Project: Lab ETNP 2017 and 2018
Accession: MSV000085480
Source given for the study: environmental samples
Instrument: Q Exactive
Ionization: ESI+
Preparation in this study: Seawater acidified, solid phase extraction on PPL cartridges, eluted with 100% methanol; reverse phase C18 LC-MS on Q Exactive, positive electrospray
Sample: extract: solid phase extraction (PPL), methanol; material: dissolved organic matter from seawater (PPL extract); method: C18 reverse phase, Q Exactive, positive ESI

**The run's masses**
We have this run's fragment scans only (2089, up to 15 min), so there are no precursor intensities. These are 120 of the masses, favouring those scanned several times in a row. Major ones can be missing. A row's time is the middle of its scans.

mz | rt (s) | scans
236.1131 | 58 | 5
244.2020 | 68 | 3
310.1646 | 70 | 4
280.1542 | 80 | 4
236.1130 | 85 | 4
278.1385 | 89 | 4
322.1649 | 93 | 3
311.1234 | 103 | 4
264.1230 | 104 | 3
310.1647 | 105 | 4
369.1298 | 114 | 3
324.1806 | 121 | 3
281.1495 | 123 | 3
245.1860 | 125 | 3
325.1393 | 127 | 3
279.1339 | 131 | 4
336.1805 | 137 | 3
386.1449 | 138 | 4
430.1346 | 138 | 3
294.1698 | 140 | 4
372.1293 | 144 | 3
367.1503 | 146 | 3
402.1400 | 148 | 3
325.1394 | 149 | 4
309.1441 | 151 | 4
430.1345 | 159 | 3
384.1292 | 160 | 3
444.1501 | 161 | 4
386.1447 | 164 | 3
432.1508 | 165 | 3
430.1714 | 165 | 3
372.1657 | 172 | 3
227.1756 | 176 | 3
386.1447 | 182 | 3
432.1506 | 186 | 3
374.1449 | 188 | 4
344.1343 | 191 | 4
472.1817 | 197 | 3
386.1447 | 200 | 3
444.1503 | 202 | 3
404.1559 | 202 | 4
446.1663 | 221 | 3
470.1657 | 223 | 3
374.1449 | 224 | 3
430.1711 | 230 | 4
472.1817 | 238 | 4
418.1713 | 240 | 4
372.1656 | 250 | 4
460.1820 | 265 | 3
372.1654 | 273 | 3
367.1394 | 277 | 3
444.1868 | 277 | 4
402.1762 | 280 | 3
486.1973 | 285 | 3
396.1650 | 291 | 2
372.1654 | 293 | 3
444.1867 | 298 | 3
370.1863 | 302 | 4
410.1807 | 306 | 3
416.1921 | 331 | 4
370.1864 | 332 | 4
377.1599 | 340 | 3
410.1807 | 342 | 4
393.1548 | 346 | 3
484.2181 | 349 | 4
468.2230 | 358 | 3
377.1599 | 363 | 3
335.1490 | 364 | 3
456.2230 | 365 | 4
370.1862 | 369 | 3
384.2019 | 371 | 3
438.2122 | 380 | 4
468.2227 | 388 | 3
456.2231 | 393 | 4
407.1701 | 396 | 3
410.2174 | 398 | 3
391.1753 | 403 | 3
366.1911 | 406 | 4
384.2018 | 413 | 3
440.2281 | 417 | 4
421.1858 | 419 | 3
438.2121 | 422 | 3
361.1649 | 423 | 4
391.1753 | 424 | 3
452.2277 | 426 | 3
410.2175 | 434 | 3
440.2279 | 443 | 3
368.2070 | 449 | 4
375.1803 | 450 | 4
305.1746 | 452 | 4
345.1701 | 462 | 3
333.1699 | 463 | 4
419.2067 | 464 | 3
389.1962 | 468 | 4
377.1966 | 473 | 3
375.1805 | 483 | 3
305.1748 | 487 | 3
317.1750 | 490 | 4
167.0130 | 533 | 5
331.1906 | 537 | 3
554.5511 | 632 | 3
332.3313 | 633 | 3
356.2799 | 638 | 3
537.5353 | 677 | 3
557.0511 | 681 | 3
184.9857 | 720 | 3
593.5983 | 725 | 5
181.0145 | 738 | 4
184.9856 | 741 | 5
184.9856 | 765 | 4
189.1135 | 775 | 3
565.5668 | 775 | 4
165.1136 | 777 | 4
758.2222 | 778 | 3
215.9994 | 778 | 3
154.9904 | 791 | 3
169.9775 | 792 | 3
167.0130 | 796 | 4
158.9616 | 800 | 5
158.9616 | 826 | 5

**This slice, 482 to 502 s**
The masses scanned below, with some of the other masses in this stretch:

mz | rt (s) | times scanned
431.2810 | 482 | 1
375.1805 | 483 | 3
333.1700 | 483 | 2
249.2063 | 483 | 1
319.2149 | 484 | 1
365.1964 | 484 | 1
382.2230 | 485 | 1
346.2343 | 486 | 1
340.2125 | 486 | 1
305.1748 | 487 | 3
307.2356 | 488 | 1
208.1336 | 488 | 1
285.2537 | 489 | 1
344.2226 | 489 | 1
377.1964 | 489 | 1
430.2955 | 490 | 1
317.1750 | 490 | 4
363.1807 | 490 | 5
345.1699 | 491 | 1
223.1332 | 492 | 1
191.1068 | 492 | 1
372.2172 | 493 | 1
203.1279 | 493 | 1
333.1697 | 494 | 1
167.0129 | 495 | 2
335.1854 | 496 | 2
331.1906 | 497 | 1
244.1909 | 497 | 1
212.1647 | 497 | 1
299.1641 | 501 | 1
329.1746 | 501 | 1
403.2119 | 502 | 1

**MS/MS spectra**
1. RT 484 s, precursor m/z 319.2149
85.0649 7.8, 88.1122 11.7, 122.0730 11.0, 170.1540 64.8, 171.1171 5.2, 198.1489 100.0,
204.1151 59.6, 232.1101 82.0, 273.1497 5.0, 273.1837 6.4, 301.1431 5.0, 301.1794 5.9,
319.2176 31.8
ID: Fragments with one fitting formula: 171.1171 C13H15+, 170.1540 C10H20NO+, 88.1122 C5H14N+, 85.0649 C5H9O+. No formula scored well. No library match.

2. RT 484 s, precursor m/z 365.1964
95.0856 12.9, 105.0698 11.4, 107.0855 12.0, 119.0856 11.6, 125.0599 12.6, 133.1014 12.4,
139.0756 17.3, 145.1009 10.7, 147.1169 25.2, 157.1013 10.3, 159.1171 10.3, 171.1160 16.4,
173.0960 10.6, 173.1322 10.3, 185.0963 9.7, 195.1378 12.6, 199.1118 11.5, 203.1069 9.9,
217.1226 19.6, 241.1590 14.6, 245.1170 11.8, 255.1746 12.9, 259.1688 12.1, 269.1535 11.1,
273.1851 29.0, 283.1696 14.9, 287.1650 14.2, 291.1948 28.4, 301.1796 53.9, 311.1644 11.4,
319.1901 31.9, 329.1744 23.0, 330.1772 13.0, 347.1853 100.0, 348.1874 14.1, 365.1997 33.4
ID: Composition C20H29O6+; not identified further. (p = 1.00).
Fragment ions: 365.1997 = C20H29O6+ (precursor); 347.1853 = C20H27O5+; 329.1744 = C20H25O4+; 319.1901 = C19H27O4+; 311.1644 = C20H23O3+; 301.1796 = C19H25O3+; 291.1948 = C18H27O3+; 287.1650 = C18H23O3+; 283.1696 = C19H23O2+; 273.1851 = C18H25O2+; 269.1535 = C18H21O2+; 259.1688 = C17H23O2+; 255.1746 = C18H23O+; 245.1170 = C15H17O3+; 241.1590 = C17H21O+; 217.1226 = C14H17O2+; 203.1069 = C13H15O2+; 199.1118 = C14H15O+; 195.1378 = C12H19O2+; 185.0963 = C13H13O+; 173.1322 = C13H17+; 173.0960 = C12H13O+; 171.1160 = C13H15+; 159.1171 = C12H15+; 157.1013 = C12H13+; 147.1169 = C11H15+; 145.1009 = C11H13+; 139.0756 = C8H11O2+; 133.1014 = C10H13+; 125.0599 = C7H9O2+; 119.0856 = C9H11+; 107.0855 = C8H11+; 105.0698 = C8H9+; 95.0856 = C7H11+

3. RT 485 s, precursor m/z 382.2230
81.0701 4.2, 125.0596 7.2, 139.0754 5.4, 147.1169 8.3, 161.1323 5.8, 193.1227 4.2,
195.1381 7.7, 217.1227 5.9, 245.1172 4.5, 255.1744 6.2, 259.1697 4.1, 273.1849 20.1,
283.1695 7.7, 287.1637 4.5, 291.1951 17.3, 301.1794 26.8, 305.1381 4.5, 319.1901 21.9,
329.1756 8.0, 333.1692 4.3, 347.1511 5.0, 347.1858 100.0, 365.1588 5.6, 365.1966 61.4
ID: C20H32NO6+; most likely C20H28O6 as [M+NH4]+. No structure assigned. (p = 1.00).
Fragment ions: 365.1966 = C20H29O6+; 347.1858 = C20H27O5+; 333.1692 = C19H25O5+; 329.1756 = C20H25O4+; 319.1901 = C19H27O4+; 305.1381 = C17H21O5+; 301.1794 = C19H25O3+; 291.1951 = C18H27O3+; 287.1637 = C18H23O3+; 283.1695 = C19H23O2+; 273.1849 = C18H25O2+; 259.1697 = C17H23O2+; 255.1744 = C18H23O+; 217.1227 = C14H17O2+; 195.1381 = C12H19O2+; 193.1227 = C12H17O2+; 161.1323 = C12H17+; 147.1169 = C11H15+; 139.0754 = C8H11O2+; 125.0596 = C7H9O2+; 81.0701 = C6H9+

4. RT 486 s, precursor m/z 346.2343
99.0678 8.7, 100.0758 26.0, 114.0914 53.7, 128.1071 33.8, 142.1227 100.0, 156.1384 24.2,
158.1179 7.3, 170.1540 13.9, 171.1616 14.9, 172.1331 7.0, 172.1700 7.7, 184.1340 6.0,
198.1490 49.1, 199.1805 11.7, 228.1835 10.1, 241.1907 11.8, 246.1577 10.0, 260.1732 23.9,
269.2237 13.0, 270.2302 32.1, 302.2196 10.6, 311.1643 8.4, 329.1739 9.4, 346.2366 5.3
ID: C16H32N3O5+; most likely C16H31N3O5 as [M+H]+. No structure assigned. (p = 0.88).
Fragment ions: 346.2366 = C16H32N3O5+ (precursor); 269.2237 = C15H29N2O2+; 241.1907 = C13H25N2O2+; 199.1805 = C11H23N2O+; 198.1490 = C11H20NO2+; 184.1340 = C10H18NO2+; 172.1700 = C10H22NO+; 172.1331 = C9H18NO2+; 170.1540 = C10H20NO+; 158.1179 = C8H16NO2+; 156.1384 = C9H18NO+; 142.1227 = C8H16NO+; 128.1071 = C7H14NO+; 114.0914 = C6H12NO+; 100.0758 = C5H10NO+

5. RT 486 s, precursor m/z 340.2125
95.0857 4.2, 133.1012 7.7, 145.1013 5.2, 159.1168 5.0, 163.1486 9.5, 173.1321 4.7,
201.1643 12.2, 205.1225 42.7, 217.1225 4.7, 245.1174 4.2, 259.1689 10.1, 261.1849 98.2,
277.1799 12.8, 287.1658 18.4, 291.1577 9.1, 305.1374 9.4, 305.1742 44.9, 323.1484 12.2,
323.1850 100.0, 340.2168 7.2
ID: C18H30NO5+; most likely C18H26O5 as [M+NH4]+. No structure assigned. (p = 0.98).
Fragment ions: 323.1850 = C18H27O5+; 305.1742 = C18H25O4+; 277.1799 = C17H25O3+; 261.1849 = C17H25O2+; 259.1689 = C17H23O2+; 245.1174 = C15H17O3+; 205.1225 = C13H17O2+; 201.1643 = C15H21+; 173.1321 = C13H17+; 163.1486 = C12H19+; 159.1168 = C12H15+; 145.1013 = C11H13+; 133.1012 = C10H13+; 95.0857 = C7H11+

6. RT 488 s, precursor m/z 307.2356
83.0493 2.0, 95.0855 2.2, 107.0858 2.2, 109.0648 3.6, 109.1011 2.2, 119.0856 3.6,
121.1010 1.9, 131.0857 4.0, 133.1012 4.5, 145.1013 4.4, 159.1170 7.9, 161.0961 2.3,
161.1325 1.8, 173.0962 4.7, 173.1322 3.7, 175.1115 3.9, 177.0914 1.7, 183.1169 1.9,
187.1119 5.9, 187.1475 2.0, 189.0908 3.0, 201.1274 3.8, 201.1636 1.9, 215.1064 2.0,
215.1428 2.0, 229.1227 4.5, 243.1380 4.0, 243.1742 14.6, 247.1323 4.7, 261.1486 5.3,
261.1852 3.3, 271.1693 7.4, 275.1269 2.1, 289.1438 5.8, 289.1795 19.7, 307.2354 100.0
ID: Best ion formula, uncertain: C16H32N2NaO2+. Another ion of the same compound would help confirm this.

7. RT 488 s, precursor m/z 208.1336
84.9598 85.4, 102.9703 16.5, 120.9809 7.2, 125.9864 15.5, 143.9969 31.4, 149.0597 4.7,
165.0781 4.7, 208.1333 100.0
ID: Best ion formula, uncertain: C12H18NO2+. Much of the strong signal is not assigned to this ion.

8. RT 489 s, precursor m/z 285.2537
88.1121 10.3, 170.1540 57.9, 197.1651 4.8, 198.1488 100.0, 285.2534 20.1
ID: [M+H]+ of C16H32N2O2; best candidate, uncertain: N,N'-dipentylhexanediamide, CCCCCNC(=O)CCCCC(=O)NCCCCC. (p = 0.59). Class: Fatty Acyls.
Chance of each structure for C16H32N2O2 [M+H]+: N,N'-dipentylhexanediamide, CCCCCNC(=O)CCCCC(=O)NCCCCC (0.59); N,N'-bis(3-methylbutyl)hexanediamide, CC(C)CCNC(=O)CCCCC(=O)NCCC(C)C (0.06); none of these (0.35)
Fragment ions: 285.2534 = C16H33N2O2+ (precursor); 198.1488 = C11H20NO2+; 197.1651 = C11H21N2O+; 170.1540 = C10H20NO+; 88.1121 = C5H14N+

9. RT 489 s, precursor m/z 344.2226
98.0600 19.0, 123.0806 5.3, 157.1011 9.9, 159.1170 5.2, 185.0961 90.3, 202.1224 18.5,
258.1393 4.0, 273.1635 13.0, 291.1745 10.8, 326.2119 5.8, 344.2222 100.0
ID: Composition C21H30NO3+; not identified further. (p = 1.00).
Fragment ions: 344.2222 = C21H30NO3+ (precursor); 326.2119 = C21H28NO2+; 291.1745 = C21H23O+; 273.1635 = C21H21+; 202.1224 = C13H16NO+; 185.0961 = C13H13O+; 159.1170 = C12H15+; 157.1011 = C12H13+; 123.0806 = C8H11O+; 98.0600 = C5H8NO+

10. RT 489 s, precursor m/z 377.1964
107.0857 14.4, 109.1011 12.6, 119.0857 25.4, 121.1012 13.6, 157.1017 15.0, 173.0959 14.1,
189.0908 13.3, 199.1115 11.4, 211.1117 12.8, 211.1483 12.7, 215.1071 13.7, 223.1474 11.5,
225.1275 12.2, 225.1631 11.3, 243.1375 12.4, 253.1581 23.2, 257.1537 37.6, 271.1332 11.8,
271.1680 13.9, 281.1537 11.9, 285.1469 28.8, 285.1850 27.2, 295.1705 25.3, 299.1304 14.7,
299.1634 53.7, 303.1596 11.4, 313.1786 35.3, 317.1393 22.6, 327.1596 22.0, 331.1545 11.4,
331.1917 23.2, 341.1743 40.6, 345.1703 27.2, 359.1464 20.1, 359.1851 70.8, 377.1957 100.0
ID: C21H29O6+; most likely C21H28O6 as [M+H]+. No structure assigned. (p = 0.87).
Fragment ions: 377.1957 = C21H29O6+ (precursor); 359.1851 = C21H27O5+; 345.1703 = C20H25O5+; 341.1743 = C21H25O4+; 331.1917 = C20H27O4+; 331.1545 = C19H23O5+; 327.1596 = C20H23O4+; 317.1393 = C18H21O5+; 313.1786 = C20H25O3+; 303.1596 = C18H23O4+; 299.1634 = C19H23O3+; 295.1705 = C20H23O2+; 285.1850 = C19H25O2+; 281.1537 = C19H21O2+; 271.1332 = C17H19O3+; 257.1537 = C17H21O2+; 253.1581 = C18H21O+; 243.1375 = C16H19O2+; 225.1631 = C17H21+; 225.1275 = C16H17O+; 223.1474 = C17H19+; 215.1071 = C14H15O2+; 211.1483 = C16H19+; 211.1117 = C15H15O+; 199.1115 = C14H15O+; 189.0908 = C12H13O2+; 173.0959 = C12H13O+; 157.1017 = C12H13+; 121.1012 = C9H13+; 119.0857 = C9H11+; 109.1011 = C8H13+; 107.0857 = C8H11+

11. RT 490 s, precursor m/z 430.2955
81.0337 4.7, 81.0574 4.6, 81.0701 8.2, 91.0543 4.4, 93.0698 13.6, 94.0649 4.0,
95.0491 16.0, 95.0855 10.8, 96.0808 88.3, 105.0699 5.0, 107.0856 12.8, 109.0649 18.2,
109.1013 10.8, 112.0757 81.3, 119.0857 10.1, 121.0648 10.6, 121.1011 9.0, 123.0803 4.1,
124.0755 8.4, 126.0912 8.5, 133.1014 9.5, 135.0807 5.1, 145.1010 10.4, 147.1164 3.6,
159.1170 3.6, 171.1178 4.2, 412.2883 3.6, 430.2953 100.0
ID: Composition C26H40NO4+; not identified further. (p = 1.00).
Fragment ions: 430.2953 = C26H40NO4+ (precursor); 171.1178 = C13H15+; 159.1170 = C12H15+; 147.1164 = C11H15+; 145.1010 = C11H13+; 135.0807 = C9H11O+; 133.1014 = C10H13+; 126.0912 = C7H12NO+; 124.0755 = C7H10NO+; 123.0803 = C8H11O+; 121.1011 = C9H13+; 121.0648 = C8H9O+; 119.0857 = C9H11+; 112.0757 = C6H10NO+; 109.1013 = C8H13+; 109.0649 = C7H9O+; 107.0856 = C8H11+; 105.0699 = C8H9+; 96.0808 = C6H10N+; 95.0855 = C7H11+; 95.0491 = C6H7O+; 94.0649 = C6H8N+; 93.0698 = C7H9+; 91.0543 = C7H7+; 81.0701 = C6H9+; 81.0337 = C5H5O+

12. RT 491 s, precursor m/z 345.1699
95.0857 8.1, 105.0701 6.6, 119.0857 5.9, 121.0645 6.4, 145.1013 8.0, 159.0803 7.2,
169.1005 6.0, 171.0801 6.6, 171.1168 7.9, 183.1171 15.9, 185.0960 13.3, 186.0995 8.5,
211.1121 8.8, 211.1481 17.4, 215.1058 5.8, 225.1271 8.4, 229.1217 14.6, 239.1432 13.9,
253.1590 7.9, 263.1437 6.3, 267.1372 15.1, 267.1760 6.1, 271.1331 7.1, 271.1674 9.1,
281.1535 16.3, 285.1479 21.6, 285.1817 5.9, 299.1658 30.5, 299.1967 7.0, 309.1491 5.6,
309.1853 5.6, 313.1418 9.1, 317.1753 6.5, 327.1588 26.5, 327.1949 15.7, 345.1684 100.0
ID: Composition C20H25O5+; not identified further. (p = 0.99).
Fragment ions: 345.1684 = C20H25O5+ (precursor); 327.1588 = C20H23O4+; 317.1753 = C19H25O4+; 309.1491 = C20H21O3+; 285.1479 = C18H21O3+; 281.1535 = C19H21O2+; 271.1331 = C17H19O3+; 267.1372 = C18H19O2+; 263.1437 = C19H19O+; 253.1590 = C18H21O+; 239.1432 = C17H19O+; 229.1217 = C15H17O2+; 225.1271 = C16H17O+; 215.1058 = C14H15O2+; 211.1481 = C16H19+; 211.1121 = C15H15O+; 185.0960 = C13H13O+; 183.1171 = C14H15+; 171.1168 = C13H15+; 171.0801 = C12H11O+; 169.1005 = C13H13+; 159.0803 = C11H11O+; 145.1013 = C11H13+; 121.0645 = C8H9O+; 119.0857 = C9H11+; 105.0701 = C8H9+; 95.0857 = C7H11+

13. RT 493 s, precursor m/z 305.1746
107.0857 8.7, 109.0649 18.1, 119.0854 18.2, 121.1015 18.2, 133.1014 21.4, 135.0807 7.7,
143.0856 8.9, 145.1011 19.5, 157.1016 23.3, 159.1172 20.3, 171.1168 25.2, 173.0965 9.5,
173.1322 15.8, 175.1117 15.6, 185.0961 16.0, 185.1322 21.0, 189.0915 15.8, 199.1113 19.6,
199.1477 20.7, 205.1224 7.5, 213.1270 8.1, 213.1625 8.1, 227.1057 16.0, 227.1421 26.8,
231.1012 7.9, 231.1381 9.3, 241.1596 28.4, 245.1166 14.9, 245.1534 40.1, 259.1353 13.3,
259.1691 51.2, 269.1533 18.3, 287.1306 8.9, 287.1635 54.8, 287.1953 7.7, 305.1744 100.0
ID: Elutes with scan 5, and together they fit one molecule, C18H26O5, as [M+NH4]+ there and [M+H-H2O]+ here. So this ion is probably C18H25O4+.
Fragment ions: 305.1744 = C18H25O4+ (precursor); 287.1635 = C18H23O3+; 269.1533 = C18H21O2+; 259.1691 = C17H23O2+; 245.1534 = C16H21O2+; 245.1166 = C15H17O3+; 241.1596 = C17H21O+; 231.1381 = C15H19O2+; 231.1012 = C14H15O3+; 227.1421 = C16H19O+; 227.1057 = C15H15O2+; 213.1270 = C15H17O+; 205.1224 = C13H17O2+; 199.1477 = C15H19+; 199.1113 = C14H15O+; 189.0915 = C12H13O2+; 185.1322 = C14H17+; 185.0961 = C13H13O+; 175.1117 = C12H15O+; 173.1322 = C13H17+; 173.0965 = C12H13O+; 171.1168 = C13H15+; 159.1172 = C12H15+; 157.1016 = C12H13+; 145.1011 = C11H13+; 143.0856 = C11H11+; 135.0807 = C9H11O+; 133.1014 = C10H13+; 121.1015 = C9H13+; 119.0854 = C9H11+; 109.0649 = C7H9O+; 107.0857 = C8H11+

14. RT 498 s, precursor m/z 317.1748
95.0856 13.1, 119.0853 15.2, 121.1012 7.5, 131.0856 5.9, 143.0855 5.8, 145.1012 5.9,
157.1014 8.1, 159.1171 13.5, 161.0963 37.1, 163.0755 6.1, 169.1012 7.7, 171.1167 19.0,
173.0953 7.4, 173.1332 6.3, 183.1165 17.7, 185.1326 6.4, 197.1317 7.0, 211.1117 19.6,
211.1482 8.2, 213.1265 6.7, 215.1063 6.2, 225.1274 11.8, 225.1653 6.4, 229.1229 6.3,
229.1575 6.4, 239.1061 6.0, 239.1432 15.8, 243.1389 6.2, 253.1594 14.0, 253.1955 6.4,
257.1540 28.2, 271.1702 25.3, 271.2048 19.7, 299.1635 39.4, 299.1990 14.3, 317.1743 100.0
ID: Composition C19H25O4+; not identified further. (p = 1.00).
Fragment ions: 317.1743 = C19H25O4+ (precursor); 299.1635 = C19H23O3+; 271.1702 = C18H23O2+; 257.1540 = C17H21O2+; 253.1594 = C18H21O+; 243.1389 = C16H19O2+; 239.1432 = C17H19O+; 239.1061 = C16H15O2+; 229.1229 = C15H17O2+; 225.1274 = C16H17O+; 215.1063 = C14H15O2+; 213.1265 = C15H17O+; 211.1482 = C16H19+; 211.1117 = C15H15O+; 197.1317 = C15H17+; 185.1326 = C14H17+; 183.1165 = C14H15+; 173.1332 = C13H17+; 173.0953 = C12H13O+; 171.1167 = C13H15+; 169.1012 = C13H13+; 163.0755 = C10H11O2+; 161.0963 = C11H13O+; 159.1171 = C12H15+; 157.1014 = C12H13+; 145.1012 = C11H13+; 143.0855 = C11H11+; 131.0856 = C10H11+; 121.1012 = C9H13+; 119.0853 = C9H11+; 95.0856 = C7H11+

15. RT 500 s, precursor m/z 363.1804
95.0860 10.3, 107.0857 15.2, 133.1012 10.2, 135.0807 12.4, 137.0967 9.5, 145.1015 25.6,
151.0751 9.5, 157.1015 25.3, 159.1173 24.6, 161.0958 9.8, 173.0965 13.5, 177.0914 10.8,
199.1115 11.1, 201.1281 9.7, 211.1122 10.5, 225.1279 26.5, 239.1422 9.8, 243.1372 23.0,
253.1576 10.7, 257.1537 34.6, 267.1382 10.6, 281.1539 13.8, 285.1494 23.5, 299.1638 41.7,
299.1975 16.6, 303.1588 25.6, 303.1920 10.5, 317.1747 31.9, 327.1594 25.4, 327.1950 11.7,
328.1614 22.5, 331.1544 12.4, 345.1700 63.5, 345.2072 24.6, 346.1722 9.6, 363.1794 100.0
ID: C20H27O6+; most likely C20H26O6 as [M+H]+. No structure assigned. (p = 0.87).
Fragment ions: 363.1794 = C20H27O6+ (precursor); 345.1700 = C20H25O5+; 331.1544 = C19H23O5+; 327.1594 = C20H23O4+; 317.1747 = C19H25O4+; 303.1588 = C18H23O4+; 299.1638 = C19H23O3+; 285.1494 = C18H21O3+; 281.1539 = C19H21O2+; 267.1382 = C18H19O2+; 257.1537 = C17H21O2+; 253.1576 = C18H21O+; 243.1372 = C16H19O2+; 239.1422 = C17H19O+; 225.1279 = C16H17O+; 211.1122 = C15H15O+; 201.1281 = C14H17O+; 199.1115 = C14H15O+; 177.0914 = C11H13O2+; 173.0965 = C12H13O+; 161.0958 = C11H13O+; 159.1173 = C12H15+; 157.1015 = C12H13+; 151.0751 = C9H11O2+; 145.1015 = C11H13+; 137.0967 = C9H13O+; 135.0807 = C9H11O+; 133.1012 = C10H13+; 107.0857 = C8H11+; 95.0860 = C7H11+

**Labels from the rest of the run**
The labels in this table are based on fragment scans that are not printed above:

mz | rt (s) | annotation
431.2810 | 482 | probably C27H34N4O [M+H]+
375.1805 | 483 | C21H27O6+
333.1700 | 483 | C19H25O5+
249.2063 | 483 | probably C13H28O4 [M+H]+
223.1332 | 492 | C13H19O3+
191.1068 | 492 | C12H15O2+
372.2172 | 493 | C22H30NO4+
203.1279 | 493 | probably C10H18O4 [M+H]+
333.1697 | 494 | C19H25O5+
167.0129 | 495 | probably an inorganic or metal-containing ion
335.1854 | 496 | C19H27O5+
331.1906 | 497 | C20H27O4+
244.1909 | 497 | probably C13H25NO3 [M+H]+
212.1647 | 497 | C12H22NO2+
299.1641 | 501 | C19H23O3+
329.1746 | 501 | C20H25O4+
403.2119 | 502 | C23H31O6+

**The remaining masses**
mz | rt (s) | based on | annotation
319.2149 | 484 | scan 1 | unknown
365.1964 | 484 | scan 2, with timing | probably [M+H]+ of the molecule that gives 382.2230 (C20H28O6)
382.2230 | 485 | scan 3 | probably C20H28O6 [M+NH4]+
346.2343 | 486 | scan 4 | probably C16H31N3O5 [M+H]+
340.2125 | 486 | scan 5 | probably C18H26O5 [M+NH4]+
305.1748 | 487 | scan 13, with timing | probably [M+H-H2O]+ of the molecule that gives 340.2125 (C18H26O5)
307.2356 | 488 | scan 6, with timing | probably [M+Na]+ of the molecule that gives 285.2537 (tentatively N,N'-dipentylhexanediamide), usually a lab contaminant
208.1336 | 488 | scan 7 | tentatively C12H18NO2+ (the spectrum may be mixed)
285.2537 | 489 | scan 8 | tentatively N,N'-dipentylhexanediamide, C16H32N2O2 [M+H]+, usually a lab contaminant
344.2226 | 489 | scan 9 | C21H30NO3+
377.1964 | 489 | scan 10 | probably C21H28O6 [M+H]+
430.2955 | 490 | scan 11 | C26H40NO4+
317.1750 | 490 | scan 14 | C19H25O4+
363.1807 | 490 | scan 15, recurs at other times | probably C20H26O6 [M+H]+ (perhaps background, or a peak's tail)
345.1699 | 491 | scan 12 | C20H25O5+

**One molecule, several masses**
- At 485 s, 2 masses probably come from one molecule, C20H28O6: 382.2230 [M+NH4]+ and 365.1964 [M+H]+.
- At 486 s, 2 masses probably come from one molecule, C18H26O5: 340.2125 [M+NH4]+ and 305.1748 [M+H-H2O]+.
- At 489 s, 2 masses probably come from one molecule, tentatively N,N'-dipentylhexanediamide (C16H32N2O2), usually a lab contaminant: 285.2537 [M+H]+ and 307.2356 [M+Na]+.